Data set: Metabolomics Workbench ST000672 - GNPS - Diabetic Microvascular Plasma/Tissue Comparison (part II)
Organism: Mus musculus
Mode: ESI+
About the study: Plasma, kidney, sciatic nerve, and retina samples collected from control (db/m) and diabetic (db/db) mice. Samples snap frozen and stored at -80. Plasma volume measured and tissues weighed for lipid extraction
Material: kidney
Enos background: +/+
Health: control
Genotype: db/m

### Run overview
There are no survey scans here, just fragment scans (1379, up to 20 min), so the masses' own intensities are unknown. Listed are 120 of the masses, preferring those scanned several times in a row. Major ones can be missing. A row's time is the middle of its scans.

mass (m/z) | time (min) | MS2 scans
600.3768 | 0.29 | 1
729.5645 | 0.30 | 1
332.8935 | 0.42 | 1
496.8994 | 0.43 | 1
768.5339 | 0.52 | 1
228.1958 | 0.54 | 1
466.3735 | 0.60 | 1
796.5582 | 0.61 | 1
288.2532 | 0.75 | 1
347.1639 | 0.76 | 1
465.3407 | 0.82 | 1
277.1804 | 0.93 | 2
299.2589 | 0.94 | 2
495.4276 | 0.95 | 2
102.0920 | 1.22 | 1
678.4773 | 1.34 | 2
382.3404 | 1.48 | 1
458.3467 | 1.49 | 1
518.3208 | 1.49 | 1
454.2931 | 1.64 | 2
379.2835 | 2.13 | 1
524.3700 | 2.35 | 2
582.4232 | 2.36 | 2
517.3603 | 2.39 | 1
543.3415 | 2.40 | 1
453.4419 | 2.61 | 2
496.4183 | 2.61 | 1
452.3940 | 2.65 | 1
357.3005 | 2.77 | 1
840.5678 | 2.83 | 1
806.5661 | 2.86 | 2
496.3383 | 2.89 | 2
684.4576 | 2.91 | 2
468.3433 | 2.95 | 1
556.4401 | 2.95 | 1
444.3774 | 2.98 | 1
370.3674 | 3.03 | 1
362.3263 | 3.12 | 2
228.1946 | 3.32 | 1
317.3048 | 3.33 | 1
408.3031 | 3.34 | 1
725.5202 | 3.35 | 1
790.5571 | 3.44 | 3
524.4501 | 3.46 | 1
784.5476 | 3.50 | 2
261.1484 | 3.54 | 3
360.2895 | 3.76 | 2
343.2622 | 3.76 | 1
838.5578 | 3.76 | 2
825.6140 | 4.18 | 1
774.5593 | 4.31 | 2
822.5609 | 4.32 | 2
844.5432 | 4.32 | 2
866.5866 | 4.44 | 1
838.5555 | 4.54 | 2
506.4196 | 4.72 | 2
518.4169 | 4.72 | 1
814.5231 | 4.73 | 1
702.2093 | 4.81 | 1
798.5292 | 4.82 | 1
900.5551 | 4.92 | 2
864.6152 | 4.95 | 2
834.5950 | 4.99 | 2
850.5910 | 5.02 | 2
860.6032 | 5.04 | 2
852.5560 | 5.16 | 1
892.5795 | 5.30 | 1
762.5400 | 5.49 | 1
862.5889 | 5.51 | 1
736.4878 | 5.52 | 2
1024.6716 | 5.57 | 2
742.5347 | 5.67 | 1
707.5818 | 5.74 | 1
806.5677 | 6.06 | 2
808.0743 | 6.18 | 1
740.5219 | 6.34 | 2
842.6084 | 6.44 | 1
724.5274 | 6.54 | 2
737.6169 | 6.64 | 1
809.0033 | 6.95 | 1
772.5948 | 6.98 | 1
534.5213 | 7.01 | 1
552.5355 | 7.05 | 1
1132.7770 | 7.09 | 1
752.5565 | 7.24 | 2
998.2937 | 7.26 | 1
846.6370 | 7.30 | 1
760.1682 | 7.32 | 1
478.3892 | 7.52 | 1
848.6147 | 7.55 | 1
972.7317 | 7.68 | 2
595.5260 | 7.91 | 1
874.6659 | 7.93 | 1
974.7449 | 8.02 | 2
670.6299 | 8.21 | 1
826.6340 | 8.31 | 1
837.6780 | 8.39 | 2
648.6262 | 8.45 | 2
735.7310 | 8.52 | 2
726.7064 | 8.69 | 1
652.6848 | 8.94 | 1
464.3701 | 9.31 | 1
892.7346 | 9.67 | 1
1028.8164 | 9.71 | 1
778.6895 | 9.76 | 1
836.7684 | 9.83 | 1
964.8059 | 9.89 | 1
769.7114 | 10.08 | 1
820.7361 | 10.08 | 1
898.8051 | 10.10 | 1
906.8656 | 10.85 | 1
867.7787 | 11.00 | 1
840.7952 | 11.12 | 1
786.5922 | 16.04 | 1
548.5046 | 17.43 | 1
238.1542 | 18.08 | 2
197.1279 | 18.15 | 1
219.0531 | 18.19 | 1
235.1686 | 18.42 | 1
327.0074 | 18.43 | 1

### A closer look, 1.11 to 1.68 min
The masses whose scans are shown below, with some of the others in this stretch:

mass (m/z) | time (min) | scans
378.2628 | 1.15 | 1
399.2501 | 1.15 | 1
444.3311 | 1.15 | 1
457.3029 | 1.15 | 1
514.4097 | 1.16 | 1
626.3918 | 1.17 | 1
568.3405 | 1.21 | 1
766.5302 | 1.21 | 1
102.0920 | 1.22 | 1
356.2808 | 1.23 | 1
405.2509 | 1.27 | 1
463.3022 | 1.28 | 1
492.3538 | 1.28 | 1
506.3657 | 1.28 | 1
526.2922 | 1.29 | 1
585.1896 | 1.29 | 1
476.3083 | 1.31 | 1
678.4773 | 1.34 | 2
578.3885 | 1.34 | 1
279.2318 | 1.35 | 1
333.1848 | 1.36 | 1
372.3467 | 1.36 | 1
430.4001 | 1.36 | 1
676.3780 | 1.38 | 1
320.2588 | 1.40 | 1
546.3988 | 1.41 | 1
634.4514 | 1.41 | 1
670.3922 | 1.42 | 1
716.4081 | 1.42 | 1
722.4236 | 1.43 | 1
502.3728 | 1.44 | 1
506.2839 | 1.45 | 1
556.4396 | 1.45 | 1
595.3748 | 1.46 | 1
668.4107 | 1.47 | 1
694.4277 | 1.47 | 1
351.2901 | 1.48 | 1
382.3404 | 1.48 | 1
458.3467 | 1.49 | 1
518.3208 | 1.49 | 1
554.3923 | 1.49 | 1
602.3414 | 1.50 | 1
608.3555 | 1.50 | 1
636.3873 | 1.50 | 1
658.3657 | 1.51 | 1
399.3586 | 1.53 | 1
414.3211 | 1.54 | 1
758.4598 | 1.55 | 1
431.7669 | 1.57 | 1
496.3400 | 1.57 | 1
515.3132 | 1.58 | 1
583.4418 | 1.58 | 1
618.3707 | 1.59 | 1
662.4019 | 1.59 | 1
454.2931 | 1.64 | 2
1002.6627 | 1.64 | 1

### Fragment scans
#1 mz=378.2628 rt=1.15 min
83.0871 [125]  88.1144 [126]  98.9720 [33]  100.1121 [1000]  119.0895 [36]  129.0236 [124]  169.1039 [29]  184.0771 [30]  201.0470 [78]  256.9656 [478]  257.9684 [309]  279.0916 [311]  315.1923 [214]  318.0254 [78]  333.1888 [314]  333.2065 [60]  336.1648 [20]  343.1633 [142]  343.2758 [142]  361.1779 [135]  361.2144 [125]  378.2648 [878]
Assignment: Ion formula probably C22H36NO4+. This scan alone may not settle the call.

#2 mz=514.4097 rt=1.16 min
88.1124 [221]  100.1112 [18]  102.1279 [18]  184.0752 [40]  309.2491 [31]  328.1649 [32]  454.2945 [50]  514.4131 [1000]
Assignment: By mass alone: 102.1279 C6H16N+, 100.1112 C6H14N+, 88.1124 C5H14N+. Formula: undetermined. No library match.

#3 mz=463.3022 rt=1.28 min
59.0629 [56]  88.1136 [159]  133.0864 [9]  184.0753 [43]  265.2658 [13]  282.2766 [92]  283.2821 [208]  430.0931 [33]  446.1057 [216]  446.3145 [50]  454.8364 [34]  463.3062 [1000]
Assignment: Ion formula probably C25H44NaO6+. Another ion of the same compound would help confirm this.

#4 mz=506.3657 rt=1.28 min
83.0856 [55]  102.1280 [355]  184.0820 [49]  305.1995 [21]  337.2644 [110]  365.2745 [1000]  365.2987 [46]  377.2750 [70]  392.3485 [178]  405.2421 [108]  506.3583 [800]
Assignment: By mass alone: 102.1280 C6H16N+, 83.0856 C6H11+. Formula: undetermined. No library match.

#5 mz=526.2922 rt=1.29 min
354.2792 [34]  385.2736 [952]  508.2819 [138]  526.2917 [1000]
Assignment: Lipid: LPE 22:6 (C27H44NO7P, [M+H]+). Double-bond position and branching are not determined.
Fragment ions:
m/z 385.2736 C25H37O3+
m/z 508.2819 C27H43NO6P+
m/z 526.2917 C27H45NO7P+ precursor

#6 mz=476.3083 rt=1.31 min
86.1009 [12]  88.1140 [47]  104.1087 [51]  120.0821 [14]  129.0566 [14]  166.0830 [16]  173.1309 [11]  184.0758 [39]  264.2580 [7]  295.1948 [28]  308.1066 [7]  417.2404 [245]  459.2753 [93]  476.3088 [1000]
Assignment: A weak lead: LPC O-14:0, C22H48NO6P, [M+Na]+.

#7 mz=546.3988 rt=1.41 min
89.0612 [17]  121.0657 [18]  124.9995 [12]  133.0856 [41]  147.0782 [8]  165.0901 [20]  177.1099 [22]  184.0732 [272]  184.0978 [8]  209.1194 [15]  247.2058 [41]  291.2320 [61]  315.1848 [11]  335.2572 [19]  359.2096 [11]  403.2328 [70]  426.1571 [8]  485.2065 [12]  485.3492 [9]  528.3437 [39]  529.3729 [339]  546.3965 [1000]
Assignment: Losses from the precursor: NH3 to 529.3729. By mass alone: 121.0657 C8H9O+. Formula: undetermined. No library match.

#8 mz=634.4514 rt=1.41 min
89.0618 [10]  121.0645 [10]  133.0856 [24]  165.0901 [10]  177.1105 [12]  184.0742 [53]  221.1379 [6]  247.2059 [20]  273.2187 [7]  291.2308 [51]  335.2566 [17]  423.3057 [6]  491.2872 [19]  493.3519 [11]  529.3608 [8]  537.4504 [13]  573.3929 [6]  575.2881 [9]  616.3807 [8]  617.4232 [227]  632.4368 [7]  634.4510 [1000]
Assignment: [M+NH4]+ of C33H60O10; best candidate, uncertain: Nonoxynol-9, CCCCCCCCCc1ccc(OCCOCCOCCOCCOCCOCCOCCOCCOCCO)cc1. Likely class: Phenol ethers.
Structure candidates for C33H60O10 [M+NH4]+, most likely first:
Nonoxynol-9, CCCCCCCCCc1ccc(OCCOCCOCCOCCOCCOCCOCCOCCOCCO)cc1 (0.63)
CCC(C)CCC(CC)c1ccc(OCCOCCOCCOCCOCCOCCOCCOCCOCCO)cc1 (0.07)
CCC(C)CC(C)(CC)c1ccc(OCCOCCOCCOCCOCCOCCOCCOCCOCCO)cc1 (0.06)
CCCCCCC(C)(C)c1ccc(OCCOCCOCCOCCOCCOCCOCCOCCOCCO)cc1 (0.04)
not listed (0.20)
Fragment ions:
m/z 121.0645 C8H9O+
m/z 133.0856 C6H13O3+
m/z 165.0901 C10H13O2+
m/z 247.2059 C17H27O+
m/z 291.2308 C19H31O2+
m/z 335.2566 C21H35O3+
m/z 491.2872 C24H43O10+
m/z 617.4232 C33H61O10+
m/z 634.4510 C33H64NO10+ precursor

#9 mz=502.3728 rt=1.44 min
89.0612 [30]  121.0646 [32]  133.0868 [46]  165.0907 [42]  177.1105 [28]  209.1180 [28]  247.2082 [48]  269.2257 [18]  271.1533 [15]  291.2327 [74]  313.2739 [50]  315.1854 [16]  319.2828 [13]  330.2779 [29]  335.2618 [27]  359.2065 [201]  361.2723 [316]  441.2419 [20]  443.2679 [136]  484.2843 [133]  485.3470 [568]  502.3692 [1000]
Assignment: Losses from the precursor: NH3 to 485.3470. By mass alone: 133.0868 C6H13O3+. Formula: undetermined. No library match.

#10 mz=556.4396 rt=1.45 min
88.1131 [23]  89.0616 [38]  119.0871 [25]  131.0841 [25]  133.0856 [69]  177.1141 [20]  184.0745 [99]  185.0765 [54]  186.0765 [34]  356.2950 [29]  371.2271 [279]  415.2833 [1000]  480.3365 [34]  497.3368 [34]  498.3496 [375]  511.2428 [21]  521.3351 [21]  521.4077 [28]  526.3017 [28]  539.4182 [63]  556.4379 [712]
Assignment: Ion formula probably C28H62NO9+.

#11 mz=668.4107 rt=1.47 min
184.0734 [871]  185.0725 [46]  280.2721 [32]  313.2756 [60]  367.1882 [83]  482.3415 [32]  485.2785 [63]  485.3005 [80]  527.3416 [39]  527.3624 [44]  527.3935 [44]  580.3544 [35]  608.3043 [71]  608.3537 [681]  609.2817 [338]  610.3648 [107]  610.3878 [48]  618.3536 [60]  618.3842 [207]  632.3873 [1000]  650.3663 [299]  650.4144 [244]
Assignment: Ion formula probably C32H63NO11P+. Another ion of the same compound would help confirm this.

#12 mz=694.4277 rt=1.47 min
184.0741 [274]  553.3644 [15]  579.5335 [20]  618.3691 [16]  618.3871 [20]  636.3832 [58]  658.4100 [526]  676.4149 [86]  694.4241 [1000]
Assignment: Losses from the precursor: 2 H2O to 658.4100. Tentative formulas, best first: C34H65NO11P+, score 0.61; C39H61NNaO8+, score 0.33. The first would be C34H64NO11P as [M+H]+. Under C34H65NO11P+: fragments: 676.4149 C34H63NO10P+, 658.4100 C34H61NO9P+, 636.3832 C31H59NO10P+. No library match.

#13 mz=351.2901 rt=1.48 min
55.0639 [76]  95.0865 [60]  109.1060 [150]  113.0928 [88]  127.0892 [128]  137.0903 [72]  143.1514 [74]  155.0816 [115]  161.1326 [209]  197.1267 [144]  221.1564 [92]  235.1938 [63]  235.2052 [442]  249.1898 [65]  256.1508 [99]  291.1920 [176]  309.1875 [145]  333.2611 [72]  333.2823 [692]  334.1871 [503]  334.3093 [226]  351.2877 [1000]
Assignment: Ion formula probably C22H39O3+.

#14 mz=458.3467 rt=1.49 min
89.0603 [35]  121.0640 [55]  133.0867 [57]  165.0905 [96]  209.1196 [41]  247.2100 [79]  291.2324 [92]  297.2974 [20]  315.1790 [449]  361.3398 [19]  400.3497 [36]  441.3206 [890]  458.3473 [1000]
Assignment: C25H48NO6+; most likely C25H44O6 as [M+NH4]+. No structure assigned. Likely class: Benzene and substituted derivatives.
Structure candidates for C25H44O6 [M+NH4]+, most likely first:
CCCCCCC(C)(C)c1ccc(OCCOCCOCCOCCOCCO)cc1 (0.50)
CCCCCCCCCc1ccc(OCCOCCOCCOCCOCCO)cc1 (0.06)
CCC(C)CCC(CC)c1ccc(OCCOCCOCCOCCOCCO)cc1 (0.04)
CCCCCC(C)(CC)c1ccc(OCCOCCOCCOCCOCCO)cc1 (0.04)
not listed (0.36)
Fragment ions:
m/z 121.0640 C8H9O+
m/z 165.0905 C10H13O2+
m/z 315.1790 C16H27O6+
m/z 441.3206 C25H45O6+
m/z 458.3473 C25H48NO6+ precursor

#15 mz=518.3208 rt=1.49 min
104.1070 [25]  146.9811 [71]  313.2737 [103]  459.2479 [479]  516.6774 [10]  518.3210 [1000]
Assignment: Ion formula C24H50NNaO7P+; adduct and structure open. Likely class: Glycerophospholipids.
Fragment ions:
m/z 104.1070 C5H14NO+
m/z 146.9811 C2H5NaO4P+
m/z 313.2737 C19H37O3+
m/z 459.2479 C21H41NaO7P+
m/z 518.3210 C24H50NNaO7P+ precursor

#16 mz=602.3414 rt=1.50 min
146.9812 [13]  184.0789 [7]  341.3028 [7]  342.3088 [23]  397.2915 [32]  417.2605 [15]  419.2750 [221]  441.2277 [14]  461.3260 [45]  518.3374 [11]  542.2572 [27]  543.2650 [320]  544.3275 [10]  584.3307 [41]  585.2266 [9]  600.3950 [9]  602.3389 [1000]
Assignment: Ion formula C28H54NNaO9P+; adduct and structure open. Likely class: Glycerophospholipids.
Fragment ions:
m/z 146.9812 C2H5NaO4P+
m/z 397.2915 C21H42NaO5+
m/z 419.2750 C23H40NaO5+
m/z 441.2277 C19H38O9P+
m/z 461.3260 C26H46NaO5+
m/z 584.3307 C28H52NNaO8P+
m/z 602.3389 C28H54NNaO9P+ precursor

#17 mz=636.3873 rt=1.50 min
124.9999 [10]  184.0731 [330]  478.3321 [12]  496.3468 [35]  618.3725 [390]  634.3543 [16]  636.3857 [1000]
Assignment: Ion formula probably C31H59NO10P+.
Fragment ions:
m/z 618.3725 C31H57NO9P+
m/z 636.3857 C31H59NO10P+ precursor

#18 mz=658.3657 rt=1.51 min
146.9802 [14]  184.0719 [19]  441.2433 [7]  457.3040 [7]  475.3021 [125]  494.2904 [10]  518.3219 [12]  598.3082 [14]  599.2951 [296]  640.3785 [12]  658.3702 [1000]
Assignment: Ion formula probably C31H58NNaO10P+.
Fragment ions:
m/z 598.3082 C28H50NNaO9P+
m/z 599.2951 C28H49NaO10P+
m/z 658.3702 C31H58NNaO10P+ precursor

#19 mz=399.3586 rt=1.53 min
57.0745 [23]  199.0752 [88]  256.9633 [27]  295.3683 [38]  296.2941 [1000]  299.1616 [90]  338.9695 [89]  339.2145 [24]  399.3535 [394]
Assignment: Likely pendecamaine, CCCCCCCCCCCCCCCC(=O)NCCC[N+](C)(C)CC(=O)[O-] or a close isomer (C23H46N2O3, [M+H]+).
Fragment ions:
m/z 296.2941 C19H38NO+

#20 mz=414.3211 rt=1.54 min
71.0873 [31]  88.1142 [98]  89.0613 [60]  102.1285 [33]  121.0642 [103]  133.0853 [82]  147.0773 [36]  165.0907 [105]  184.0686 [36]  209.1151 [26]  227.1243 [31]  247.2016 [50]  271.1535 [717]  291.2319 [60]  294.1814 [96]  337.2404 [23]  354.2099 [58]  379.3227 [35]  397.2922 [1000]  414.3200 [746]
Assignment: C23H44NO5+; most likely C23H40O5 as [M+NH4]+. No structure assigned. This scan alone may not settle the call.
Structure candidates for C23H40O5 [M+NH4]+, most likely first:
CCCCCCC(C)(C)c1ccc(OCCOCCOCCOCCO)cc1 (0.28)
nonoxynol 4, CCCCCCCCCc1ccc(OCCOCCOCCOCCO)cc1 (0.16)
CC(C)CCCCCCc1ccc(OCCOCCOCCOCCO)cc1 (0.05)
CCCCCC(C)(CC)c1ccc(OCCOCCOCCOCCO)cc1 (0.03)
not listed (0.48)
Fragment ions:
m/z 121.0642 C8H9O+
m/z 165.0907 C10H13O2+
m/z 271.1535 C14H23O5+
m/z 397.2922 C23H41O5+
m/z 414.3200 C23H44NO5+ precursor

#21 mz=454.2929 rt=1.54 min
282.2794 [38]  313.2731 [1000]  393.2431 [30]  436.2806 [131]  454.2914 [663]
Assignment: LPE 16:0, C21H44NO7P, [M+H]+; lysophosphatidylethanolamine by its class-specific fragments.
Fragment ions:
m/z 313.2731 C19H37O3+
m/z 436.2806 C21H43NO6P+
m/z 454.2914 C21H45NO7P+ precursor

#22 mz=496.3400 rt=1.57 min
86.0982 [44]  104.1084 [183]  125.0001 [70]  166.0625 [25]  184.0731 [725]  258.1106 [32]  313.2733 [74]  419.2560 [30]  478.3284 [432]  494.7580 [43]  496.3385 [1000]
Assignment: lysophosphatidylcholine; LPC 16:0; C24H50NO7P; [M+H]+.
Fragment ions:
m/z 104.1084 C5H14NO+
m/z 125.0001 C2H6O4P+
m/z 258.1106 C8H21NO6P+
m/z 313.2733 C19H37O3+
m/z 419.2560 C21H40O6P+
m/z 478.3284 C24H49NO6P+
m/z 496.3385 C24H51NO7P+ precursor

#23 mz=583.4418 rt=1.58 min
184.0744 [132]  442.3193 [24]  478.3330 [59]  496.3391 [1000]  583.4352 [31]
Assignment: Tentative formulas, best first: C31H59N4O6+, score 0.08. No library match.

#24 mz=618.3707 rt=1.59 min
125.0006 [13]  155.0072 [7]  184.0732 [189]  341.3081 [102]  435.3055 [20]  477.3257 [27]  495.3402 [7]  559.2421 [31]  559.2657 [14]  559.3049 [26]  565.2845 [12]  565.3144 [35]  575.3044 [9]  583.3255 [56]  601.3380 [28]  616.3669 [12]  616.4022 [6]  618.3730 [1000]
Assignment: Ion formula probably C31H57NO9P+. Likely class: Glycerophospholipids.
Fragment ions:
m/z 125.0006 C2H6O4P+
m/z 559.3049 C28H48O9P+
m/z 618.3730 C31H57NO9P+ precursor

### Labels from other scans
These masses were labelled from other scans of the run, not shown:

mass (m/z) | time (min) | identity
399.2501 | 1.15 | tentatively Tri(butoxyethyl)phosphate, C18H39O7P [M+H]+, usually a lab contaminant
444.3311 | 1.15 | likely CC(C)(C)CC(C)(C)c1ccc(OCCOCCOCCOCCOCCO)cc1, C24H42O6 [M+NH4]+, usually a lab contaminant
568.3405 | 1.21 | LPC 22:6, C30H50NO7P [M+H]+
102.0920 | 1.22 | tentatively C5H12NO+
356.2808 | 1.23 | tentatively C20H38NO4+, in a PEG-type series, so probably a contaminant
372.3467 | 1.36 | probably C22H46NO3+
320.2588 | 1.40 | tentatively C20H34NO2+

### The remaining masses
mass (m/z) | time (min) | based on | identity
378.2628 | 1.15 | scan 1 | tentatively C22H36NO4+
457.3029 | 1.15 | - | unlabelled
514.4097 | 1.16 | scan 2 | unlabelled
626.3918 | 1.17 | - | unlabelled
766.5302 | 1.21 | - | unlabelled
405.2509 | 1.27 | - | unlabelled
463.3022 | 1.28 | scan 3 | tentatively C25H44NaO6+
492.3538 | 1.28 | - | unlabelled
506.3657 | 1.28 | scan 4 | unlabelled
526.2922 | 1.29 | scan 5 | LPE 22:6, C27H44NO7P [M+H]+
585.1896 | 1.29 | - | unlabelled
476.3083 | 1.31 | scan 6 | tentatively LPC O-14:0, C22H48NO6P [M+Na]+
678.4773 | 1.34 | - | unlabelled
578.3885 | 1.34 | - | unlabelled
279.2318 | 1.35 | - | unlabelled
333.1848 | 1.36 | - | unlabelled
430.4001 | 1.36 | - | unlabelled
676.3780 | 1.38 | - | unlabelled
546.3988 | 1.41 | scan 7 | unlabelled
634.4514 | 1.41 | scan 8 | tentatively Nonoxynol-9, C33H60O10 [M+NH4]+, usually a lab contaminant
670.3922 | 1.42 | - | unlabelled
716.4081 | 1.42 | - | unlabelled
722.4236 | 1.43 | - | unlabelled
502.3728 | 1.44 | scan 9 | unlabelled
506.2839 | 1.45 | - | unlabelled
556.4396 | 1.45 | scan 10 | tentatively C28H62NO9+
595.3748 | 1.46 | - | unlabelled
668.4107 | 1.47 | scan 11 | tentatively C32H63NO11P+
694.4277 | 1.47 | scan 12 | unlabelled
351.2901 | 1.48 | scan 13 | tentatively C22H39O3+
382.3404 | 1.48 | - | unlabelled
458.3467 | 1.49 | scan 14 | probably C25H44O6 [M+NH4]+
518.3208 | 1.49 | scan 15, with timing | probably [M+Na]+ of the molecule that gives 496.3400 (LPC 16:0)
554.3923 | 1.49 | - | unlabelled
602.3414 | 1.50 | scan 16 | C28H54NNaO9P+
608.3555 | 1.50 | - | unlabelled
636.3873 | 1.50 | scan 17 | tentatively C31H59NO10P+
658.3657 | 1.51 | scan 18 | tentatively C31H58NNaO10P+
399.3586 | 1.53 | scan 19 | likely pendecamaine or an isomer, C23H46N2O3 [M+H]+, usually a lab contaminant
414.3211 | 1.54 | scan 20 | probably C23H40O5 [M+NH4]+
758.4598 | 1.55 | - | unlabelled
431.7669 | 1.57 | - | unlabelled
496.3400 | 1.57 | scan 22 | LPC 16:0, C24H50NO7P [M+H]+
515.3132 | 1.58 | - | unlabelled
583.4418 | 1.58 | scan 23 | unlabelled
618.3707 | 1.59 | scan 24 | tentatively C31H57NO9P+
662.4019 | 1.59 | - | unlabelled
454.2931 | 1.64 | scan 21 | LPE 16:0, C21H44NO7P [M+H]+
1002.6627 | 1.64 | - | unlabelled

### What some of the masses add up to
- At 1.57 min, 2 masses probably come from one molecule, LPC 16:0 (C24H50NO7P): 496.3400 [M+H]+ and 518.3208 [M+Na]+.